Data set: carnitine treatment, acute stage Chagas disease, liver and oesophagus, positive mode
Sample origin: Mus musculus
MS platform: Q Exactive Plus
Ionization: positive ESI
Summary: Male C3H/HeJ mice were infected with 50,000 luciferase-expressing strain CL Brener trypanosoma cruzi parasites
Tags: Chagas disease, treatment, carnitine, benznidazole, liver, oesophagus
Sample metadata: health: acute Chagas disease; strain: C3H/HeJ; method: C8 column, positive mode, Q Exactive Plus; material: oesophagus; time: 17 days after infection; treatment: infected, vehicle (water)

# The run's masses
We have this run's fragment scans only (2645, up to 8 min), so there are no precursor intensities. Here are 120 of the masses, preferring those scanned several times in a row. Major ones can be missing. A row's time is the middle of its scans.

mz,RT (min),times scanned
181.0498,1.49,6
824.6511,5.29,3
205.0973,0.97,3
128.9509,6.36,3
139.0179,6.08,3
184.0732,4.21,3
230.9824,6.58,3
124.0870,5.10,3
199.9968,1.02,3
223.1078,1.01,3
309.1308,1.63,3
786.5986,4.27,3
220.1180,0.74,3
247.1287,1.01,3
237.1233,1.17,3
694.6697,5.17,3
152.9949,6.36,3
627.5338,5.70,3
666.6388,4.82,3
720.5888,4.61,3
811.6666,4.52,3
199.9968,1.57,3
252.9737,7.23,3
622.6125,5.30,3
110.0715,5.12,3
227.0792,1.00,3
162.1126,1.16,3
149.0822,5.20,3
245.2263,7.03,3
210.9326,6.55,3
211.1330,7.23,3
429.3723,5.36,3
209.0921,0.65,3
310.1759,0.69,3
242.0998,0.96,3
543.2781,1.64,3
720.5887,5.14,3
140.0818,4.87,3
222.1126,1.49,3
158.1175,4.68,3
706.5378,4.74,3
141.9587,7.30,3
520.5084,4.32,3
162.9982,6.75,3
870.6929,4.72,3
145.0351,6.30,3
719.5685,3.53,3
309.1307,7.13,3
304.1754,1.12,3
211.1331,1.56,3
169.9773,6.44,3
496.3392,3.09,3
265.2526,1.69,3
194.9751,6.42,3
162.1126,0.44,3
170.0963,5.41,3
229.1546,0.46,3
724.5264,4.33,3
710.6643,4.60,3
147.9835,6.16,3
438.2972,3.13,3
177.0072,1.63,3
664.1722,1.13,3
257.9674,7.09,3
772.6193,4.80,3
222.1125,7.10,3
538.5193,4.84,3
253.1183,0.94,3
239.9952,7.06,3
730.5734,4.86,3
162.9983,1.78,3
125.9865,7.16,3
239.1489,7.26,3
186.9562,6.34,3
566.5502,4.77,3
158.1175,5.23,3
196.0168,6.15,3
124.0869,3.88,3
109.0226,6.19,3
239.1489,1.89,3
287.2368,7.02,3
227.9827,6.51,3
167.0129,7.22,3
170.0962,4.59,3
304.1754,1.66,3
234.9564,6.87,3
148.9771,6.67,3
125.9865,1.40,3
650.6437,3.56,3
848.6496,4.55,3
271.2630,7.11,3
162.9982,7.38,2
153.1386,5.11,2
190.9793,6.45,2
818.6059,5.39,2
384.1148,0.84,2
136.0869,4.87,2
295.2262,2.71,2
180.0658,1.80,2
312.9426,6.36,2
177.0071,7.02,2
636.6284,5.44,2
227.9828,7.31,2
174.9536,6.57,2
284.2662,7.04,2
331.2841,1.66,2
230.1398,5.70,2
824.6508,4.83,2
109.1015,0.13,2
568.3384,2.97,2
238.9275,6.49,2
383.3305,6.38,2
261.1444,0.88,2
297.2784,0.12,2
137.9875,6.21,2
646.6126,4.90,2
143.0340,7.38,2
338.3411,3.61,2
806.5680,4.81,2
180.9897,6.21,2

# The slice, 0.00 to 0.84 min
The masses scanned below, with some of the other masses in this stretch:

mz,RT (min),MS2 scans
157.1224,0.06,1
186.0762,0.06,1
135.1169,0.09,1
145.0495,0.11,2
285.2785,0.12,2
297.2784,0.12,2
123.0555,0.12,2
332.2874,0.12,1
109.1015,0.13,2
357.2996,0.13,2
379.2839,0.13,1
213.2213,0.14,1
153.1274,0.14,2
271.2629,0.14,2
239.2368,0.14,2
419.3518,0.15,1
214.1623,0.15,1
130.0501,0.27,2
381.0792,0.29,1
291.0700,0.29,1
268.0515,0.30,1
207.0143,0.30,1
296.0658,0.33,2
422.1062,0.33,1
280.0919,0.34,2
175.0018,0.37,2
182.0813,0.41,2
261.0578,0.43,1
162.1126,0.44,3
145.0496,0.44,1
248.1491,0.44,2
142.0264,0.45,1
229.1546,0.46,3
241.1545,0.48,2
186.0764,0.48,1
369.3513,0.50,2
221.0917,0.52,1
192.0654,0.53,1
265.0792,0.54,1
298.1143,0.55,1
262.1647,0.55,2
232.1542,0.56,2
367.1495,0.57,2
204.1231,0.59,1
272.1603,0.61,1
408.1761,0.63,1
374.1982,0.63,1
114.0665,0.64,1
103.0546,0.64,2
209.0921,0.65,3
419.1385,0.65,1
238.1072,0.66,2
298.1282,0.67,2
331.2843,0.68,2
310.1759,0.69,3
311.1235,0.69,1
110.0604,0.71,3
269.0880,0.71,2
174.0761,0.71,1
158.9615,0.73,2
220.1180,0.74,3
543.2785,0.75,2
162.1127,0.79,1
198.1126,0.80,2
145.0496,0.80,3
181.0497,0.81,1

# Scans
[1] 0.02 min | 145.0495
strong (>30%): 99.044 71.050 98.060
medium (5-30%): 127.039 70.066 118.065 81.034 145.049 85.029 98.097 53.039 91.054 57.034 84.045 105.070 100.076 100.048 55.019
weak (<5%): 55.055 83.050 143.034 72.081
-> Precursor loses H2O to 127.039, CH2O2 to 99.044, CH2O2 + H2O to 81.034, C2H2O3 to 71.050. Fragments with one fitting formula: 99.044 C5H7O2+, 85.029 C4H5O2+, 81.034 C5H5O+, 71.050 C4H7O+, 53.039 C4H5+. Formula: undetermined. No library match.

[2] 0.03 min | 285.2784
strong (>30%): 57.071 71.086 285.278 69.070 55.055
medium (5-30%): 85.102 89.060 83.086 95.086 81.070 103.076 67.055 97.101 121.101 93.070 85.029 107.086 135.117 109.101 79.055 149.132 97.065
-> [M+H]+ of C18H36O2; a weak lead is stearic acid, CCCCCCCCCCCCCCCCCC(=O)O or something close to it. Likely class: Fatty Acyls.

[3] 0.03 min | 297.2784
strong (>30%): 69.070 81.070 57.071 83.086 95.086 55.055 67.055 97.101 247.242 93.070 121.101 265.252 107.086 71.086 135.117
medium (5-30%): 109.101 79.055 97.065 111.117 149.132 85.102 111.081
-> Tentatively the lipid FA 18:1 methyl ester (C19H36O2, [M+H]+).

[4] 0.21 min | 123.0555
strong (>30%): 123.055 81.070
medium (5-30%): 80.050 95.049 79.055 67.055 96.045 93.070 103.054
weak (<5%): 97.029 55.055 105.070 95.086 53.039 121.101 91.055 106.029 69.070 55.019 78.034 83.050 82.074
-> Precursor loses HCN to 96.045, HNCO to 80.050. The ion is C6H7N2O+.

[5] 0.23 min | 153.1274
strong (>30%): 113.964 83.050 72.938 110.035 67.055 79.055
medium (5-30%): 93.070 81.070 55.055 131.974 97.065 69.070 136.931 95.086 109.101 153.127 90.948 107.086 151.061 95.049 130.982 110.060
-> Precursor loses C2H6O to 107.086, C4H8 to 97.065. C10H17O+; most likely C10H16O as [M+H]+. No structure assigned.

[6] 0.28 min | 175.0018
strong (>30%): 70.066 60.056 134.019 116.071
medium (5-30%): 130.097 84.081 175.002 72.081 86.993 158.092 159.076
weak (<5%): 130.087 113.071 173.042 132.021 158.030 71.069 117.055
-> Formula: undetermined. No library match.

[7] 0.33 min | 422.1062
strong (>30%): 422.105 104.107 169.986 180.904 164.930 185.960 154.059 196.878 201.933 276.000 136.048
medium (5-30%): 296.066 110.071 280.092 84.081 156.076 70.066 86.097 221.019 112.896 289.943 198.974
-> Fragments with one fitting formula: 156.076 C6H10N3O2+, 110.071 C5H8N3+, 104.107 C5H14NO+, 84.081 C5H10N+, 70.066 C4H8N+. Often a marker: 110.071 (histidine immonium), 104.107 (choline), 84.081 (lysine or pipecolate immonium); isomers are possible. Formula: undetermined. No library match.

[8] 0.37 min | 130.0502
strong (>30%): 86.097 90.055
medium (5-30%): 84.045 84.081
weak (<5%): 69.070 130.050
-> Precursor loses CH2O2 to 84.045. The ion is C5H8NO3+. Some main peaks are unassigned, so the spectrum may be mixed.

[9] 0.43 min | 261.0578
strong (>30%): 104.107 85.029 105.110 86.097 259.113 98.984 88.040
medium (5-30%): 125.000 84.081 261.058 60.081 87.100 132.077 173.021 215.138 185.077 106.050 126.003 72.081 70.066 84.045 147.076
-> Fragments with one fitting formula: 106.050 C3H8NO3+, 85.029 C4H5O2+, 60.081 C3H10N+. Often a marker: 85.029 (the acylcarnitine marker); isomers are possible. Formula: undetermined. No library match.

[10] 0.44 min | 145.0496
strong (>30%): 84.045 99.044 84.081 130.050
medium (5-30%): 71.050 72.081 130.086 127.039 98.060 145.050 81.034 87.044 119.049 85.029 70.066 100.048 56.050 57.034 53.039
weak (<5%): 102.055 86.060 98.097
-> Precursor loses H2O to 127.039, CH2O2 to 99.044, CH2O2 + H2O to 81.034, C2H2O3 to 71.050. Fragments with one fitting formula: 99.044 C5H7O2+, 87.044 C4H7O2+, 84.045 C4H6NO+, 81.034 C5H5O+, 71.050 C4H7O+. Often a marker: 84.045 (glutamate or glutamine fragment); isomers are possible. Formula: undetermined. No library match.

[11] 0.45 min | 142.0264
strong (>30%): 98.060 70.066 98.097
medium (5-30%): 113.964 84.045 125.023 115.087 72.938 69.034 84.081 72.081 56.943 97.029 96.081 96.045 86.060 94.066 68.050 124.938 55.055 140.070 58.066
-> Fragments with one fitting formula: 97.029 C5H5O2+, 69.034 C4H5O+, 58.066 C3H8N+. Formula: undetermined. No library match.

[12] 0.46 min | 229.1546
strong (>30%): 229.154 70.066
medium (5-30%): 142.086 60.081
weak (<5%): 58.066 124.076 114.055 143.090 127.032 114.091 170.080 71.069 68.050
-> Tentatively Tmap, CC(C(=O)N1CCCC1C(=O)[O-])[N+](C)(C)C (C11H21N2O3, [M]+). Likely class: Carboxylic acids and derivatives.
Possible structures for C11H20N2O3 [M]+ (probability): 0.70 Tmap, CC(C(=O)N1CCCC1C(=O)[O-])[N+](C)(C)C | 0.30 none of these

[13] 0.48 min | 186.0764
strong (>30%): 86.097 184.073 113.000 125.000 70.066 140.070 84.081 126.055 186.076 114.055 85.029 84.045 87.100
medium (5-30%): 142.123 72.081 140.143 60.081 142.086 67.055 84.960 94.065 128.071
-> Precursor loses CO2 to 142.086, CH2O2 to 140.070, C2H4O2 to 126.055. Fragments with one fitting formula: 114.055 C5H8NO2+, 85.029 C4H5O2+, 84.081 C5H10N+, 84.045 C4H6NO+, 70.066 C4H8N+. Often a marker: 85.029 (the acylcarnitine marker), 84.081 (lysine or pipecolate immonium), 84.045 (glutamate or glutamine fragment); isomers are possible. Formula: undetermined. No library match.

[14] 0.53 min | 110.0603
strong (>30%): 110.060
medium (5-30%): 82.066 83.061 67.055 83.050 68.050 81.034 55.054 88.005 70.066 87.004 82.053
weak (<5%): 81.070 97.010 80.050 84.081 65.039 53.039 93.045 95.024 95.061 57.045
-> Precursor loses HCN to 83.050, CO to 82.066, C2H2O to 68.050, HNCO to 67.055. Best ion formula, uncertain: C6H8NO+.

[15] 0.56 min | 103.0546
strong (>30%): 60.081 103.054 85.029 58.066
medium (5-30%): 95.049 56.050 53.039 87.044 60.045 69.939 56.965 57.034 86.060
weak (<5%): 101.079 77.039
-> Best ion formula, uncertain: C8H7+. May be an in-source fragment. Some main peaks are unassigned, so the spectrum may be mixed.

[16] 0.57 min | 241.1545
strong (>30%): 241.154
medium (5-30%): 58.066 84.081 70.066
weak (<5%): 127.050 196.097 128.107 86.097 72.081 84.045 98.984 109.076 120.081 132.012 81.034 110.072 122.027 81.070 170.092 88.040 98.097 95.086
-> Precursor loses C2H7N to 196.097. Best ion formula, uncertain: C12H21N2O3+.

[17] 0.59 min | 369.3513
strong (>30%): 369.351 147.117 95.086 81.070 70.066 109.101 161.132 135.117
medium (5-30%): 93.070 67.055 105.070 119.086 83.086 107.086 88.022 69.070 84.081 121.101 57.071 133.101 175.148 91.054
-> Fragments with one fitting formula: 147.117 C11H15+, 109.101 C8H13+, 95.086 C7H11+, 81.070 C6H9+, 70.066 C4H8N+. Often a marker: 70.066 (proline immonium); isomers are possible. Formula: undetermined. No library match.

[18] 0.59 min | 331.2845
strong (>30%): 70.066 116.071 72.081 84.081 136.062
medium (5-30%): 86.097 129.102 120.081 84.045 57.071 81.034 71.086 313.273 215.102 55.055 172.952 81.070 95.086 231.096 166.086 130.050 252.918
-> Fragments with one fitting formula: 116.071 C5H10NO2+, 86.097 C5H12N+, 84.081 C5H10N+, 72.081 C4H10N+, 70.066 C4H8N+. Often a marker: 86.097 (leucine or isoleucine immonium), 84.081 (lysine or pipecolate immonium), 70.066 (proline immonium); isomers are possible. Formula: undetermined. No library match.

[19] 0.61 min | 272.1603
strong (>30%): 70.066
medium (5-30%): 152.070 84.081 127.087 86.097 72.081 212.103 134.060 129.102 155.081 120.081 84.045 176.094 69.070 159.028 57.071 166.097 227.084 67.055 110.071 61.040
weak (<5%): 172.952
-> C12H22N3O4+; most likely C12H21N3O4 as [M+H]+. No structure assigned.

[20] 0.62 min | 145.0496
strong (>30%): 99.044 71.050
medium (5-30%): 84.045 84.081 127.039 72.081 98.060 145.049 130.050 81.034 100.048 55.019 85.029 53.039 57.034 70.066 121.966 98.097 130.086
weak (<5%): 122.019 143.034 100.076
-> Precursor loses H2O to 127.039, CH2O2 to 99.044, CH2O2 + H2O to 81.034, C2H2O3 to 71.050. Fragments with one fitting formula: 99.044 C5H7O2+, 84.045 C4H6NO+, 81.034 C5H5O+, 71.050 C4H7O+, 55.019 C3H3O+. Often a marker: 84.045 (glutamate or glutamine fragment); isomers are possible. Formula: undetermined. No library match.

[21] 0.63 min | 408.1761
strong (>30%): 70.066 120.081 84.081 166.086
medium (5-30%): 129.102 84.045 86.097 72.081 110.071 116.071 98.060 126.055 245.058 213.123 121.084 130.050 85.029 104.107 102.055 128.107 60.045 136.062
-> Best ion formula, uncertain: C19H26N3O7+. This spectrum alone may not be enough to confirm it.

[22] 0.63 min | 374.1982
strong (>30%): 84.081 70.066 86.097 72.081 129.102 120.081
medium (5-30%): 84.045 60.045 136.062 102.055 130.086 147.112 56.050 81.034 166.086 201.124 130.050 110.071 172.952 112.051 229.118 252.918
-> Fragments with one fitting formula: 120.081 C8H10N+, 86.097 C5H12N+, 84.081 C5H10N+, 72.081 C4H10N+, 70.066 C4H8N+. Often a marker: 120.081 (phenylalanine immonium), 86.097 (leucine or isoleucine immonium), 84.081 (lysine or pipecolate immonium); isomers are possible. Formula: undetermined. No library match.

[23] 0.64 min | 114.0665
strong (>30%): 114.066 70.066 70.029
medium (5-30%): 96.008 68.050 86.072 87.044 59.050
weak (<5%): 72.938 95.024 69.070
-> Precursor loses CO to 86.072. C4H8N3O+; most likely C4H7N3O as [M+H]+. No structure assigned.

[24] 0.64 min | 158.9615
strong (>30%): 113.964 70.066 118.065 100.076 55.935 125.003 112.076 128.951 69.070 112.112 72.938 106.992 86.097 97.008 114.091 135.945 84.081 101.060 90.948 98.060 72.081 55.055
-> Likely salt cluster ion.

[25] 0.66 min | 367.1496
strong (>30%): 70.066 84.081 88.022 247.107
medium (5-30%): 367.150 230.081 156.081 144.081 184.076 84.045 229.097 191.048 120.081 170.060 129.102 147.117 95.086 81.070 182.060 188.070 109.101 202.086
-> Best ion formula, uncertain: C17H23N2O7+. A better scan would help confirm this.

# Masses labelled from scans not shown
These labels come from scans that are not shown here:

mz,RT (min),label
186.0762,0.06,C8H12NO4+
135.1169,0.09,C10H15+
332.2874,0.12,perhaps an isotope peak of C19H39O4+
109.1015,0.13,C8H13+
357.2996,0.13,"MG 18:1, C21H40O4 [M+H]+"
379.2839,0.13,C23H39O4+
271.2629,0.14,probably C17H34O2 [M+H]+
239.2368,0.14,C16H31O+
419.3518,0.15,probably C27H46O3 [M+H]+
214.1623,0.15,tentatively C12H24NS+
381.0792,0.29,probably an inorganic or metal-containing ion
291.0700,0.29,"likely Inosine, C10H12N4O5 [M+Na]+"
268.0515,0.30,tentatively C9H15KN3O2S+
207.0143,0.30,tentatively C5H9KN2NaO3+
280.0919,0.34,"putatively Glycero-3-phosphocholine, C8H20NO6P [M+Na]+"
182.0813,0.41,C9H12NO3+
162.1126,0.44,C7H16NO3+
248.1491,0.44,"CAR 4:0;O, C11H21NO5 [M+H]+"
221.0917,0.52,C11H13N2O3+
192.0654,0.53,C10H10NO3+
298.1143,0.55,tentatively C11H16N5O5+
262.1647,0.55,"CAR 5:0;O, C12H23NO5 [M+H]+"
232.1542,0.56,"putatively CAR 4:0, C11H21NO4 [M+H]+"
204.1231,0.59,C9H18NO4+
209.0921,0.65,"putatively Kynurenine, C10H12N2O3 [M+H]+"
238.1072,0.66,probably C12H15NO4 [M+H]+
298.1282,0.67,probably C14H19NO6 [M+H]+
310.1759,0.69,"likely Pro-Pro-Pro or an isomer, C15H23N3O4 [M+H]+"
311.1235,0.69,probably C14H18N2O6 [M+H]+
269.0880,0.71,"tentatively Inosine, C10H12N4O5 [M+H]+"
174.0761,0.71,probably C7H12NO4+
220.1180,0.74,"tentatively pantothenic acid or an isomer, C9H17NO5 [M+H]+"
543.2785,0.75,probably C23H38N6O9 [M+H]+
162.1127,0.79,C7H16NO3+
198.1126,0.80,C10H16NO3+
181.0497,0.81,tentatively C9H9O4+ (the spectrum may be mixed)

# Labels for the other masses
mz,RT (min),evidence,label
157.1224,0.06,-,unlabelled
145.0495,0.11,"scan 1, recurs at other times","unlabelled (perhaps background, or a peak's tail)"
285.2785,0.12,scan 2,"tentatively stearic acid or an isomer, C18H36O2 [M+H]+"
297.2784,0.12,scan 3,"tentatively FA 18:1 methyl ester, C19H36O2 [M+H]+"
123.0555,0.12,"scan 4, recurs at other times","probably C6H7N2O+ (perhaps background, or a peak's tail)"
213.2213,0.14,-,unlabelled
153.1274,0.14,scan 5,probably C10H16O [M+H]+
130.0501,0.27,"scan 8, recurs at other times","probably C5H8NO3+ (the spectrum may be mixed) (perhaps background, or a peak's tail)"
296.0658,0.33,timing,probably [M+K]+ of the molecule that gives 280.0919 (putatively Glycero-3-phosphocholine)
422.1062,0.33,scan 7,unlabelled
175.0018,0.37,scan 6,unlabelled
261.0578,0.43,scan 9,unlabelled
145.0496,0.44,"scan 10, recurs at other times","unlabelled (perhaps background, or a peak's tail)"
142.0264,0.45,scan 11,unlabelled
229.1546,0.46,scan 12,"tentatively Tmap, C11H21N2O3 [M]+"
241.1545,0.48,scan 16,tentatively C12H21N2O3+
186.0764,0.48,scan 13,unlabelled
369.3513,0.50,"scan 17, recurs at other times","unlabelled (perhaps background, or a peak's tail)"
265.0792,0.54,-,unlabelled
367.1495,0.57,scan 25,tentatively C17H23N2O7+
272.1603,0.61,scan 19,probably C12H21N3O4 [M+H]+
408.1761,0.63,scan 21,tentatively C19H26N3O7+
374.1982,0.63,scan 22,unlabelled
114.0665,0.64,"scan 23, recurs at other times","probably C4H7N3O [M+H]+ (perhaps background, or a peak's tail)"
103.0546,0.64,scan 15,tentatively C8H7+ (the spectrum may be mixed)
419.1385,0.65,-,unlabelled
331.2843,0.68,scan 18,unlabelled
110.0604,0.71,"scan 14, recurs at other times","tentatively C6H8NO+ (perhaps background, or a peak's tail)"
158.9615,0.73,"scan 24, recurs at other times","probably a salt cluster ion (perhaps background, or a peak's tail)"
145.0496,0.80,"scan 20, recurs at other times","unlabelled (perhaps background, or a peak's tail)"

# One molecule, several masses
- At 0.34 min, 2 masses probably come from one molecule, putatively Glycero-3-phosphocholine (C8H20NO6P): 280.0919 [M+Na]+ and 296.0658 [M+K]+.